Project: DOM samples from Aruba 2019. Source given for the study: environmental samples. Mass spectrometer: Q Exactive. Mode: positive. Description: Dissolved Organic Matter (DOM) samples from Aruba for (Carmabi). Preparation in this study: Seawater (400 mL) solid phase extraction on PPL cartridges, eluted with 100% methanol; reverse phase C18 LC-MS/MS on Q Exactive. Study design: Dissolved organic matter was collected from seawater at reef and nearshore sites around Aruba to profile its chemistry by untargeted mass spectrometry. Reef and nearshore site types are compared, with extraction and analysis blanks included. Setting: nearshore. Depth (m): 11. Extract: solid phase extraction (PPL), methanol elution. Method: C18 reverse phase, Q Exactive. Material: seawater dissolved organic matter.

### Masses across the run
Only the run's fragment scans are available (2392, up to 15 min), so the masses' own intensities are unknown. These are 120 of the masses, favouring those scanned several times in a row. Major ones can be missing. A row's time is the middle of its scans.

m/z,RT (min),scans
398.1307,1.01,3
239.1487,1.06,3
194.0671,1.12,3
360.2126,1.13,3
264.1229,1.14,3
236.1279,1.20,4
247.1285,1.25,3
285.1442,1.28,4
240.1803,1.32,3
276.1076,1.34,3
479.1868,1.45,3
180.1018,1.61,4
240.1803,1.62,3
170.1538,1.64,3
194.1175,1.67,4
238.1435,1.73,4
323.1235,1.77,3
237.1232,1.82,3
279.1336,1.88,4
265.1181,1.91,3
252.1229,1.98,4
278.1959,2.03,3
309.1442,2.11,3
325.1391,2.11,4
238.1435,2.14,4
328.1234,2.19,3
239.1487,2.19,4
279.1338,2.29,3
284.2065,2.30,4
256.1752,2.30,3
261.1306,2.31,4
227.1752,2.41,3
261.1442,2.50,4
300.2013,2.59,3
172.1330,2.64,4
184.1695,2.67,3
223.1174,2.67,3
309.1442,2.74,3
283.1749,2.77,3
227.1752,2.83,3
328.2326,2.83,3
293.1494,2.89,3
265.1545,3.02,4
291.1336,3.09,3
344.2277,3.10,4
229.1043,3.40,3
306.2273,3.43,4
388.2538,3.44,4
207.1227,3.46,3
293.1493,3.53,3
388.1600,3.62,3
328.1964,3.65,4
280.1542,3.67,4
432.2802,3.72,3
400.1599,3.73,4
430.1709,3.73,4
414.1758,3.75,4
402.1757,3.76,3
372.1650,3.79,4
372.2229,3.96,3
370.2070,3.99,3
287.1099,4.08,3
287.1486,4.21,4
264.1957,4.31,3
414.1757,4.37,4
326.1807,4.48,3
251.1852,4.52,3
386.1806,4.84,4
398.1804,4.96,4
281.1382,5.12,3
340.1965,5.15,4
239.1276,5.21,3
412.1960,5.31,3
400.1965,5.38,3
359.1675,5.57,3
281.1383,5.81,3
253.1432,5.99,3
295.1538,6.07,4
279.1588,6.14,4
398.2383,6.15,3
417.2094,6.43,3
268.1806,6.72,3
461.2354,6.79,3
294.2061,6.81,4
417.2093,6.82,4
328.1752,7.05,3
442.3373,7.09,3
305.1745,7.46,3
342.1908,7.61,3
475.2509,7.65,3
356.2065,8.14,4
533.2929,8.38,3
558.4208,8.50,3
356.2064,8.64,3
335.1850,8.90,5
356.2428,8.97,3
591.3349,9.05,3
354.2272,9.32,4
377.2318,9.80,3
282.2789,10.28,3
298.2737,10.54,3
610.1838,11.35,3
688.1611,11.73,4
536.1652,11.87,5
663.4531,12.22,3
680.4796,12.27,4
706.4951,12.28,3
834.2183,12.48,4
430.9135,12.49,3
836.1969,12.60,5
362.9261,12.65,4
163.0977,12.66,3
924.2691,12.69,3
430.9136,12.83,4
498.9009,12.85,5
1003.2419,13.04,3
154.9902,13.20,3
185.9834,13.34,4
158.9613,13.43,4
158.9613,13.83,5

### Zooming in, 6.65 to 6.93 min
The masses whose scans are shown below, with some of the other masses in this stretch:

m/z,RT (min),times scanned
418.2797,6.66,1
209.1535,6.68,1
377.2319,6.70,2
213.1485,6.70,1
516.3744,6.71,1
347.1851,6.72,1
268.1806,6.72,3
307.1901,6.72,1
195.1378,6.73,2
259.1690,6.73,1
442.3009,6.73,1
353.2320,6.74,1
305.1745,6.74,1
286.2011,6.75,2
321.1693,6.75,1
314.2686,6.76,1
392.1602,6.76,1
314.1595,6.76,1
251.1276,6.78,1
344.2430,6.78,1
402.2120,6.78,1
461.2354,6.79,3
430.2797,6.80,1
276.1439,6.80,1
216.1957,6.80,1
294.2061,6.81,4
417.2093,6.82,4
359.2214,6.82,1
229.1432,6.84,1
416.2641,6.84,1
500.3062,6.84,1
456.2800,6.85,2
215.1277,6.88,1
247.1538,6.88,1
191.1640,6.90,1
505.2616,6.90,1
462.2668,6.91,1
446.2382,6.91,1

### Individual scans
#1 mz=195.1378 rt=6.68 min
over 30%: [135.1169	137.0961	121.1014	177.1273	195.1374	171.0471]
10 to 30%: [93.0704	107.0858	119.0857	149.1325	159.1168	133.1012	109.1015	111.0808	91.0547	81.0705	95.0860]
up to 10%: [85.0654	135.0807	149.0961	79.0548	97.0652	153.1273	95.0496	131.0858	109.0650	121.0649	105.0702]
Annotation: Composition C12H19O2+; not identified further.
Peak formulas, by exact mass: 79.0548: C6H7+ | 81.0705: C6H9+ | 85.0654: C5H9O+ | 91.0547: C7H7+ | 93.0704: C7H9+ | 95.0496: C6H7O+ | 95.0860: C7H11+ | 97.0652: C6H9O+ (loss of C6H10O) | 105.0702: C8H9+ (loss of C4H10O2) | 107.0858: C8H11+ (loss of C4H8O2) | 109.0650: C7H9O+ (loss of C5H10O) | 109.1015: C8H13+ (loss of C4H6O2) | 111.0808: C7H11O+ (loss of C5H8O) | 119.0857: C9H11+ (loss of C3H8O2) | 121.0649: C8H9O+ (loss of C4H10O) | 121.1014: C9H13+ (loss of C3H6O2) | 131.0858: C10H11+ | 133.1012: C10H13+ (loss of C2H6O2) | 135.0807: C9H11O+ (loss of C3H8O) | 135.1169: C10H15+ (loss of C2H4O2) | 137.0961: C9H13O+ (loss of C3H6O) | 149.0961: C10H13O+ (loss of C2H6O) | 149.1325: C11H17+ (loss of CH2O2) | 153.1273: C10H17O+ (loss of C2H2O) | 159.1168: C12H15+ (loss of 2 H2O) | 177.1273: C12H17O+ (loss of H2O) | 195.1374: precursor

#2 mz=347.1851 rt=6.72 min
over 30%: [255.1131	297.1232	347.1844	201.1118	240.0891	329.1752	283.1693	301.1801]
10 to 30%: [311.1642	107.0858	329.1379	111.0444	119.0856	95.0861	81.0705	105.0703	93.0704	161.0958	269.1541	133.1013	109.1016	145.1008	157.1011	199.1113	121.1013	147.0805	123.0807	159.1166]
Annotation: Composition C20H27O5+; not identified further.
Peak formulas, by exact mass: 81.0705: C6H9+ | 93.0704: C7H9+ | 95.0861: C7H11+ | 105.0703: C8H9+ | 107.0858: C8H11+ | 109.1016: C8H13+ | 111.0444: C6H7O2+ | 119.0856: C9H11+ | 121.1013: C9H13+ | 123.0807: C8H11O+ | 133.1013: C10H13+ | 145.1008: C11H13+ | 147.0805: C10H11O+ | 157.1011: C12H13+ | 159.1166: C12H15+ | 161.0958: C11H13O+ | 199.1113: C14H15O+ | 201.1118: C10H17O4+ | 269.1541: C18H21O2+ (loss of C2H6O3) | 283.1693: C19H23O2+ (loss of CH2O2 + H2O) | 301.1801: C19H25O3+ (loss of CH2O2) | 311.1642: C20H23O3+ (loss of 2 H2O) | 329.1752: C20H25O4+ (loss of H2O) | 347.1844: precursor

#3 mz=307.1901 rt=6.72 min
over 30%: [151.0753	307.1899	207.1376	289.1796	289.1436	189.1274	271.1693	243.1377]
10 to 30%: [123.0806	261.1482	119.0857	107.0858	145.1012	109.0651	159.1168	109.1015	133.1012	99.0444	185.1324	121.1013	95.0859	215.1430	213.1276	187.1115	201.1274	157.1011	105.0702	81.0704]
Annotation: Composition C18H27O4+; not identified further.
Peak formulas, by exact mass: 81.0704: C6H9+ | 95.0859: C7H11+ | 99.0444: C5H7O2+ | 105.0702: C8H9+ | 107.0858: C8H11+ | 109.0651: C7H9O+ | 109.1015: C8H13+ | 119.0857: C9H11+ | 121.1013: C9H13+ | 123.0806: C8H11O+ | 133.1012: C10H13+ | 145.1012: C11H13+ | 151.0753: C9H11O2+ | 157.1011: C12H13+ | 159.1168: C12H15+ | 185.1324: C14H17+ | 187.1115: C13H15O+ | 189.1274: C13H17O+ | 201.1274: C14H17O+ | 207.1376: C13H19O2+ | 213.1276: C15H17O+ | 215.1430: C15H19O+ (loss of C3H8O3) | 243.1377: C16H19O2+ | 261.1482: C16H21O3+ (loss of C2H6O) | 271.1693: C18H23O2+ (loss of 2 H2O) | 289.1796: C18H25O3+ (loss of H2O) | 307.1899: precursor

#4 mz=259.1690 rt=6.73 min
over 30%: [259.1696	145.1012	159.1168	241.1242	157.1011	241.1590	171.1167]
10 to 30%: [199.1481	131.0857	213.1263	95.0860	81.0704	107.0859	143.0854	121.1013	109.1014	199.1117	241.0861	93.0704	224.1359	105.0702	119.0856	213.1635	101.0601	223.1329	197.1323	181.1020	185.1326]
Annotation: Composition C17H23O2+; not identified further.
Peak formulas, by exact mass: 81.0704: C6H9+ | 93.0704: C7H9+ | 95.0860: C7H11+ | 101.0601: C5H9O2+ | 105.0702: C8H9+ | 107.0859: C8H11+ | 109.1014: C8H13+ | 119.0856: C9H11+ | 121.1013: C9H13+ | 131.0857: C10H11+ | 143.0854: C11H11+ | 145.1012: C11H13+ | 157.1011: C12H13+ | 159.1168: C12H15+ | 171.1167: C13H15+ (loss of C4H8O2) | 181.1020: C14H13+ | 185.1326: C14H17+ (loss of C3H6O2) | 197.1323: C15H17+ (loss of C2H6O2) | 199.1117: C14H15O+ (loss of C3H8O) | 199.1481: C15H19+ (loss of C2H4O2) | 213.1635: C16H21+ (loss of CH2O2) | 241.1590: C17H21O+ (loss of H2O) | 259.1696: precursor

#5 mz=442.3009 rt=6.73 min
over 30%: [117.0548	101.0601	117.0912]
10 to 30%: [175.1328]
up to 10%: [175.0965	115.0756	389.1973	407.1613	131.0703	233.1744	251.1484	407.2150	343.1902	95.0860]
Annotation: Ion C20H44NO9+, likely [M+NH4]+ of C20H40O9; structure open.
Peak formulas, by exact mass: 95.0860: C7H11+ | 101.0601: C5H9O2+ | 115.0756: C6H11O2+ | 117.0548: C5H9O3+ | 117.0912: C6H13O2+ | 131.0703: C6H11O3+ | 175.0965: C8H15O4+ | 175.1328: C9H19O3+ | 233.1744: C12H25O4+ | 251.1484: C11H23O6+

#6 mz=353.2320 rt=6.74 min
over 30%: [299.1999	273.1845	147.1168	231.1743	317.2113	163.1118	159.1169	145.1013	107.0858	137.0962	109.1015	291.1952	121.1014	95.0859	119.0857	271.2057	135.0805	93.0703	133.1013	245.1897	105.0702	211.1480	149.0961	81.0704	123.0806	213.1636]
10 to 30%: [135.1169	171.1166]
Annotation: Ion C20H33O5+, likely [M+H]+ of C20H32O5; structure open.
Peak formulas, by exact mass: 81.0704: C6H9+ | 93.0703: C7H9+ | 95.0859: C7H11+ | 105.0702: C8H9+ | 107.0858: C8H11+ | 109.1015: C8H13+ | 119.0857: C9H11+ | 121.1014: C9H13+ | 123.0806: C8H11O+ | 133.1013: C10H13+ | 135.0805: C9H11O+ | 135.1169: C10H15+ | 137.0962: C9H13O+ | 145.1013: C11H13+ | 147.1168: C11H15+ | 149.0961: C10H13O+ | 159.1169: C12H15+ | 163.1118: C11H15O+ | 171.1166: C13H15+ | 231.1743: C16H23O+ | 245.1897: C17H25O+ | 271.2057: C19H27O+ | 273.1845: C18H25O2+ | 291.1952: C18H27O3+ (loss of C2H6O2) | 317.2113: C20H29O3+ (loss of 2 H2O)

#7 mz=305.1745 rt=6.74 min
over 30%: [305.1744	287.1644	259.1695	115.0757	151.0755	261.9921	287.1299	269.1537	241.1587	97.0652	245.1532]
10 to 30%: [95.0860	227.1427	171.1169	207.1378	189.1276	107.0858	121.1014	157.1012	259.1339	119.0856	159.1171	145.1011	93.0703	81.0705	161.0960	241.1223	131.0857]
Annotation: Composition C18H25O4+; not identified further.
Peak formulas, by exact mass: 81.0705: C6H9+ | 93.0703: C7H9+ | 95.0860: C7H11+ | 97.0652: C6H9O+ | 107.0858: C8H11+ | 115.0757: C6H11O2+ | 119.0856: C9H11+ | 121.1014: C9H13+ | 131.0857: C10H11+ | 145.1011: C11H13+ | 151.0755: C9H11O2+ | 157.1012: C12H13+ | 159.1171: C12H15+ | 161.0960: C11H13O+ | 171.1169: C13H15+ | 189.1276: C13H17O+ | 207.1378: C13H19O2+ (loss of C5H6O2) | 227.1427: C16H19O+ (loss of C2H6O3) | 241.1223: C16H17O2+ | 241.1587: C17H21O+ (loss of CH2O2 + H2O) | 245.1532: C16H21O2+ (loss of C2H4O2) | 259.1339: C16H19O3+ (loss of C2H6O) | 259.1695: C17H23O2+ (loss of CH2O2) | 269.1537: C18H21O2+ (loss of 2 H2O) | 287.1644: C18H23O3+ (loss of H2O) | 305.1744: precursor

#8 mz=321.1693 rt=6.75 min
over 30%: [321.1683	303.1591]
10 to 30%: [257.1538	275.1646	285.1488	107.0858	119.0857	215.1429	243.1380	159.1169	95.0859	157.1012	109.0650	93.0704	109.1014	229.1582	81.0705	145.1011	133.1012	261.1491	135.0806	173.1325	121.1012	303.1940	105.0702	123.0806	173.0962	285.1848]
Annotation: Composition C18H25O5+; not identified further.
Peak formulas, by exact mass: 81.0705: C6H9+ | 93.0704: C7H9+ | 95.0859: C7H11+ | 105.0702: C8H9+ | 107.0858: C8H11+ | 109.0650: C7H9O+ | 109.1014: C8H13+ | 119.0857: C9H11+ | 121.1012: C9H13+ | 123.0806: C8H11O+ | 133.1012: C10H13+ | 135.0806: C9H11O+ | 145.1011: C11H13+ | 157.1012: C12H13+ | 159.1169: C12H15+ | 173.0962: C12H13O+ | 173.1325: C13H17+ | 215.1429: C15H19O+ | 229.1582: C16H21O+ (loss of C2H4O4) | 243.1380: C16H19O2+ (loss of C2H6O3) | 257.1538: C17H21O2+ (loss of CH2O2 + H2O) | 261.1491: C16H21O3+ (loss of C2H4O2) | 275.1646: C17H23O3+ (loss of CH2O2) | 285.1488: C18H21O3+ (loss of 2 H2O) | 303.1591: C18H23O4+ (loss of H2O) | 321.1683: precursor

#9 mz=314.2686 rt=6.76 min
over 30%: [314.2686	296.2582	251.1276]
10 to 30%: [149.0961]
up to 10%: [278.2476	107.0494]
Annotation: Ion C18H36NO3+, likely [M+H]+ of C18H35NO3; structure open.
Peak formulas, by exact mass: 107.0494: C7H7O+ | 149.0961: C10H13O+ | 278.2476: C18H32NO+ (loss of 2 H2O) | 296.2582: C18H34NO2+ (loss of H2O) | 314.2686: precursor
Possible structures for C18H35NO3 [M+H]+ (probability): Prosopinine, CCC(=O)CCCCCCCCCC1CCC(O)C(CO)N1 0.15 | CC1NC(CCCCCCCCCCCC(=O)O)CCC1O 0.06 | 13-amino-12-hydroxyoctadec-9-enoic acid, CCCCCC(N)C(O)CC=CCCCCCCCC(=O)O 0.05 | 12-[5-hydroxy-6-(hydroxymethyl)piperidin-2-yl]dodecan-2-one, CC(=O)CCCCCCCCCCC1CCC(O)C(CO)N1 0.04 | something else 0.70

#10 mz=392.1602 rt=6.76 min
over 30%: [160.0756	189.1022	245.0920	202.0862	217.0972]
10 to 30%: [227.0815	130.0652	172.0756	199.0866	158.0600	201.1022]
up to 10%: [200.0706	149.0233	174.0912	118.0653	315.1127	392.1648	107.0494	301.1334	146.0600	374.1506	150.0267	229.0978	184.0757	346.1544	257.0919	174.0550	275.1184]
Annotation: Ion C22H22N3O4+, likely [M+H]+ of C22H21N3O4; structure open.
Peak formulas, by exact mass: 107.0494: C7H7O+ | 118.0653: C8H8N+ | 130.0652: C9H8N+ | 146.0600: C9H8NO+ | 149.0233: C8H5O3+ | 158.0600: C10H8NO+ | 160.0756: C10H10NO+ | 172.0756: C11H10NO+ | 174.0550: C10H8NO2+ | 174.0912: C11H12NO+ | 184.0757: C12H10NO+ | 189.1022: C11H13N2O+ | 199.0866: C12H11N2O+ | 200.0706: C12H10NO2+ | 201.1022: C12H13N2O+ | 202.0862: C12H12NO2+ | 217.0972: C12H13N2O2+ | 227.0815: C13H11N2O2+ | 229.0978: C13H13N2O2+ | 245.0920: C13H13N2O3+ | 257.0919: C14H13N2O3+ | 275.1184: C18H15N2O+ | 301.1334: C20H17N2O+ (loss of C2H5NO3) | 315.1127: C20H15N2O2+ (loss of C2H7NO2) | 374.1506: C22H20N3O3+ (loss of H2O) | 392.1648: precursor
Possible structures for C22H21N3O4 [M+H]+ (probability): N#CCCOc1ccc(C2OC(c3c[nH]c4ccccc34)C(=O)NC2CO)cc1 0.23 | N#CCCOc1ccc(C(O)C2COC(c3c[nH]c4ccccc34)C(=O)N2)cc1 0.13 | something else 0.64

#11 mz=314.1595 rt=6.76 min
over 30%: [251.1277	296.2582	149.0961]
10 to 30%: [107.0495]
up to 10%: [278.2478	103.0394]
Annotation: Best ion formula, uncertain: C15H24NO6+.
Peak formulas, by exact mass: 103.0394: C4H7O3+ | 107.0495: C7H7O+ | 149.0961: C10H13O+ | 251.1277: C14H19O4+ (loss of CH5NO2)

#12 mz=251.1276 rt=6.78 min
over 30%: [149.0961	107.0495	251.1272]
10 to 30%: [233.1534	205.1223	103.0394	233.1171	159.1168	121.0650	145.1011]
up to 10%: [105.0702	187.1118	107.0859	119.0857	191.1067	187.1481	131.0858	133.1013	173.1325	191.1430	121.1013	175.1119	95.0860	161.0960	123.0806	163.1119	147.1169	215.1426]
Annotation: Composition C14H19O4+; not identified further.
Peak formulas, by exact mass: 95.0860: C7H11+ | 103.0394: C4H7O3+ | 105.0702: C8H9+ | 107.0495: C7H7O+ | 107.0859: C8H11+ | 119.0857: C9H11+ | 121.0650: C8H9O+ | 121.1013: C9H13+ | 123.0806: C8H11O+ | 131.0858: C10H11+ | 133.1013: C10H13+ | 145.1011: C11H13+ | 147.1169: C11H15+ | 149.0961: C10H13O+ | 159.1168: C12H15+ (loss of C2H4O4) | 161.0960: C11H13O+ (loss of C3H6O3) | 163.1119: C11H15O+ (loss of C3H4O3) | 173.1325: C13H17+ (loss of CH2O4) | 175.1119: C12H15O+ (loss of C2H4O3) | 187.1118: C13H15O+ (loss of CH2O2 + H2O) | 191.1067: C12H15O2+ (loss of C2H4O2) | 205.1223: C13H17O2+ (loss of CH2O2) | 233.1171: C14H17O3+ (loss of H2O) | 251.1272: precursor

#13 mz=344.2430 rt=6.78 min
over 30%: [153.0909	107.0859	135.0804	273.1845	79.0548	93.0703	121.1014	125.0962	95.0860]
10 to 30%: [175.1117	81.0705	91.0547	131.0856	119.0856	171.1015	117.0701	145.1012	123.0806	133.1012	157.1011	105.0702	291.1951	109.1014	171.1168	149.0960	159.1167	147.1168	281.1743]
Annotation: Composition C18H34NO5+; not identified further.
Peak formulas, by exact mass: 79.0548: C6H7+ | 81.0705: C6H9+ | 91.0547: C7H7+ | 93.0703: C7H9+ | 95.0860: C7H11+ | 105.0702: C8H9+ | 107.0859: C8H11+ | 109.1014: C8H13+ | 117.0701: C9H9+ | 119.0856: C9H11+ | 121.1014: C9H13+ | 123.0806: C8H11O+ | 125.0962: C8H13O+ | 131.0856: C10H11+ | 133.1012: C10H13+ | 135.0804: C9H11O+ | 145.1012: C11H13+ | 147.1168: C11H15+ | 149.0960: C10H13O+ | 153.0909: C9H13O2+ | 157.1011: C12H13+ | 159.1167: C12H15+ | 171.1015: C9H15O3+ | 171.1168: C13H15+ | 175.1117: C12H15O+ | 273.1845: C18H25O2+ | 281.1743: C16H25O4+ | 291.1951: C18H27O3+ (loss of 2 H2O + NH3)

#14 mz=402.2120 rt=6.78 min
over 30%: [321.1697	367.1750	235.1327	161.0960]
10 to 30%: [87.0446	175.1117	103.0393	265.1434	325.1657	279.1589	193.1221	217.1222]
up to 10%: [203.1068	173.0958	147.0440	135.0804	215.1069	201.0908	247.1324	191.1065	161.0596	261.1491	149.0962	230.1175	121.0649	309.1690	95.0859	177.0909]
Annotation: Ion C19H32NO8+, likely [M+NH4]+ of C19H28O8; structure open.
Peak formulas, by exact mass: 87.0446: C4H7O2+ | 95.0859: C7H11+ | 103.0393: C4H7O3+ | 121.0649: C8H9O+ | 135.0804: C9H11O+ | 147.0440: C9H7O2+ | 149.0962: C10H13O+ | 161.0596: C10H9O2+ | 161.0960: C11H13O+ | 173.0958: C12H13O+ | 175.1117: C12H15O+ | 177.0909: C11H13O2+ | 191.1065: C12H15O2+ | 193.1221: C12H17O2+ | 201.0908: C13H13O2+ | 203.1068: C13H15O2+ | 215.1069: C14H15O2+ | 217.1222: C14H17O2+ | 235.1327: C14H19O3+ | 261.1491: C16H21O3+ | 265.1434: C15H21O4+ | 279.1589: C16H23O4+ | 321.1697: C18H25O5+ | 325.1657: C17H25O6+ (loss of C2H7NO2) | 367.1750: C19H27O7+ (loss of H2O + NH3)

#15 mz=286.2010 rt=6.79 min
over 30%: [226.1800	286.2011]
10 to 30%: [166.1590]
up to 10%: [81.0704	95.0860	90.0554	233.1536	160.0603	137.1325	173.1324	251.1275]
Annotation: Composition C15H28NO4+; not identified further. Class: Carboxylic acids and derivatives.
Peak formulas, by exact mass: 81.0704: C6H9+ | 90.0554: C3H8NO2+ | 95.0860: C7H11+ | 137.1325: C10H17+ | 160.0603: C6H10NO4+ | 166.1590: C11H20N+ | 173.1324: C13H17+ | 226.1800: C13H24NO2+ (loss of C2H4O2) | 233.1536: C15H21O2+ (loss of 2 H2O + NH3) | 286.2011: precursor

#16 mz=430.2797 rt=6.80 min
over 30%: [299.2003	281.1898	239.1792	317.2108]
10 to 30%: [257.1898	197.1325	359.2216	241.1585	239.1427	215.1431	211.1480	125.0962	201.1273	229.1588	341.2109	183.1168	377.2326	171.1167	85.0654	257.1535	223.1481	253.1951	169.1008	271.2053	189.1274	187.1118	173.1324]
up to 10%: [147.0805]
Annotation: Ion C22H40NO7+, likely [M+NH4]+ of C22H36O7; structure open.
Peak formulas, by exact mass: 85.0654: C5H9O+ | 125.0962: C8H13O+ | 147.0805: C10H11O+ | 169.1008: C13H13+ | 171.1167: C13H15+ | 173.1324: C13H17+ | 183.1168: C14H15+ | 187.1118: C13H15O+ | 189.1274: C13H17O+ | 197.1325: C15H17+ | 201.1273: C14H17O+ | 211.1480: C16H19+ | 215.1431: C15H19O+ | 223.1481: C17H19+ | 229.1588: C16H21O+ | 253.1951: C19H25+ | 271.2053: C19H27O+ | 281.1898: C20H25O+ | 299.2003: C20H27O2+ | 317.2108: C20H29O3+ | 341.2109: C22H29O3+ | 359.2216: C22H31O4+ | 377.2326: C22H33O5+ (loss of 2 H2O + NH3)

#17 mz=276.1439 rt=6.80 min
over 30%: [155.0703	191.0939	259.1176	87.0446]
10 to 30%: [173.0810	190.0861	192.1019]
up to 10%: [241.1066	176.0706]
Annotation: Composition C12H22NO6+; not identified further.
Peak formulas, by exact mass: 87.0446: C4H7O2+ | 155.0703: C8H11O3+ | 173.0810: C8H13O4+ | 176.0706: C10H10NO2+ | 190.0861: C11H12NO2+ | 191.0939: C11H13NO2+• | 192.1019: C11H14NO2+ | 241.1066: C12H17O5+ (loss of H2O + NH3) | 259.1176: C12H19O6+ (loss of NH3)

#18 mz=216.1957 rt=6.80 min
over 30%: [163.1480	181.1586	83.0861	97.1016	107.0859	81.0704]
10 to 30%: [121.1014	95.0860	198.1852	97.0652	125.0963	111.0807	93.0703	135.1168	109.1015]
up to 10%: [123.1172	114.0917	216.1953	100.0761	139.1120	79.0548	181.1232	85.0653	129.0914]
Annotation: Composition C12H26NO2+; not identified further.
Peak formulas, by exact mass: 79.0548: C6H7+ | 81.0704: C6H9+ | 83.0861: C6H11+ | 85.0653: C5H9O+ | 93.0703: C7H9+ | 95.0860: C7H11+ | 97.0652: C6H9O+ | 97.1016: C7H13+ | 100.0761: C5H10NO+ | 107.0859: C8H11+ | 109.1015: C8H13+ | 111.0807: C7H11O+ | 114.0917: C6H12NO+ | 121.1014: C9H13+ | 123.1172: C9H15+ | 129.0914: C7H13O2+ (loss of C5H13N) | 135.1168: C10H15+ | 139.1120: C9H15O+ | 163.1480: C12H19+ (loss of 2 H2O + NH3) | 181.1586: C12H21O+ (loss of H2O + NH3) | 198.1852: C12H24NO+ (loss of H2O) | 216.1953: precursor

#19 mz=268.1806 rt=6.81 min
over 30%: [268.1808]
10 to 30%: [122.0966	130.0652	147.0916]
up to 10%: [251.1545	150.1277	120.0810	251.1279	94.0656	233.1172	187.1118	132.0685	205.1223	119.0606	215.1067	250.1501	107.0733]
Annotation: Ion C17H22N3+, likely [M+H]+ of C17H21N3; structure open. Class: Benzene and substituted derivatives.
Peak formulas, by exact mass: 94.0656: C6H8N+ | 119.0606: C7H7N2+ | 120.0810: C8H10N+ | 122.0966: C8H12N+ | 130.0652: C9H8N+ | 147.0916: C9H11N2+ | 150.1277: C10H16N+ | 251.1545: C17H19N2+ (loss of NH3) | 268.1808: precursor

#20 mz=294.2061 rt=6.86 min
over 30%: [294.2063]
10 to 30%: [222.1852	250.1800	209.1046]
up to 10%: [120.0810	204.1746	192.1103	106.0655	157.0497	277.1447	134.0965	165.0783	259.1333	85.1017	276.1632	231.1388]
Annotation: Composition C17H28NO3+; not identified further.
Peak formulas, by exact mass: 85.1017: C6H13+ | 106.0655: C7H8N+ | 120.0810: C8H10N+ | 134.0965: C9H12N+ | 204.1746: C14H22N+ (loss of C3H6O3) | 209.1046: C11H15NO3+• | 222.1852: C14H24NO+ (loss of C3H4O2) | 231.1388: C15H19O2+ | 250.1800: C15H24NO2+ (loss of C2H4O) | 294.2063: precursor

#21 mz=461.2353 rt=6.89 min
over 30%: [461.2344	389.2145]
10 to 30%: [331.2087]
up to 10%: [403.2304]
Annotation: Ion C20H38NaO10+, likely [M+Na]+ of C20H38O10; structure open. Class: Carboxylic acids and derivatives.
Peak formulas, by exact mass: 331.2087: C15H32NaO6+ | 389.2145: C17H34NaO8+ (loss of C3H4O2) | 403.2304: C18H36NaO8+ (loss of C2H2O2) | 461.2344: precursor
Possible structures for C20H38O10 [M+Na]+ (probability): CC(COC(C)COC(C)COC(C)COC(C)COC(C)C(=O)O)OCC(=O)O (in silico) 0.12 | C=CCOCCOCCOCCOCCOCCOCCOCCOCCC(=O)O 0.07 | something else 0.81

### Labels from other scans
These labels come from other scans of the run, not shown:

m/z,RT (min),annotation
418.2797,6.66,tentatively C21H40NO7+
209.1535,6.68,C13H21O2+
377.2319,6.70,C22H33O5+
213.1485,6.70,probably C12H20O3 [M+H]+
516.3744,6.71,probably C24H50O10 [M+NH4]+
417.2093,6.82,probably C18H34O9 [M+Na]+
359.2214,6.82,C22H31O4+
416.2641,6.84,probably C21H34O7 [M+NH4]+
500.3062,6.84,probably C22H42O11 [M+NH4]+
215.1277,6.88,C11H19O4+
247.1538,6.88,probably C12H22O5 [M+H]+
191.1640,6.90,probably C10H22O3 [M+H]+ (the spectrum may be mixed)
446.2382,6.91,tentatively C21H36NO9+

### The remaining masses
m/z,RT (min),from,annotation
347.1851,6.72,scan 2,C20H27O5+
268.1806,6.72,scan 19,probably C17H21N3 [M+H]+
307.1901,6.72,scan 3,C18H27O4+
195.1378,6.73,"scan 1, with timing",probably [M+H-H2O]+ of the molecule that gives 213.1485 (C12H20O3)
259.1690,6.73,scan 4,C17H23O2+
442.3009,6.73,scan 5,probably C20H40O9 [M+NH4]+
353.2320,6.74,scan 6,probably C20H32O5 [M+H]+
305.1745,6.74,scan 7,C18H25O4+
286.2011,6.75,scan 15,C15H28NO4+
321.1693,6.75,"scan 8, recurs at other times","C18H25O5+ (perhaps background, or a peak's tail)"
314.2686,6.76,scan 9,probably C18H35NO3 [M+H]+
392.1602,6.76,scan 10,probably C22H21N3O4 [M+H]+
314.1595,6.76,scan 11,tentatively C15H24NO6+
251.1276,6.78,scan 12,C14H19O4+
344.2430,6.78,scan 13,C18H34NO5+
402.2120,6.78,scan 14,probably C19H28O8 [M+NH4]+
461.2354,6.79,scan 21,probably C20H38O10 [M+Na]+
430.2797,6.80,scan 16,probably C22H36O7 [M+NH4]+
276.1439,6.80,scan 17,C12H22NO6+
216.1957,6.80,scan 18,C12H26NO2+
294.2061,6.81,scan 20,C17H28NO3+
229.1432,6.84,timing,probably [M+H-H2O]+ of the molecule that gives 247.1538 (C12H22O5)
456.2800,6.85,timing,probably [M+NH4]+ of the molecule that gives 461.2354 (C20H38O10)
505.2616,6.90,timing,probably [M+Na]+ of the molecule that gives 500.3062 (C22H42O11)
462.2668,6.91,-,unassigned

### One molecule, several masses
- At 6.70 min, 2 masses probably come from one molecule, C12H20O3: 213.1485 [M+H]+ and 195.1378 [M+H-H2O]+.
- At 6.79 min, 2 masses probably come from one molecule, C20H38O10: 461.2354 [M+Na]+ and 456.2800 [M+NH4]+.
- At 6.84 min, 2 masses probably come from one molecule, C22H42O11: 500.3062 [M+NH4]+ and 505.2616 [M+Na]+.
- At 6.88 min, 2 masses probably come from one molecule, C12H22O5: 247.1538 [M+H]+ and 229.1432 [M+H-H2O]+.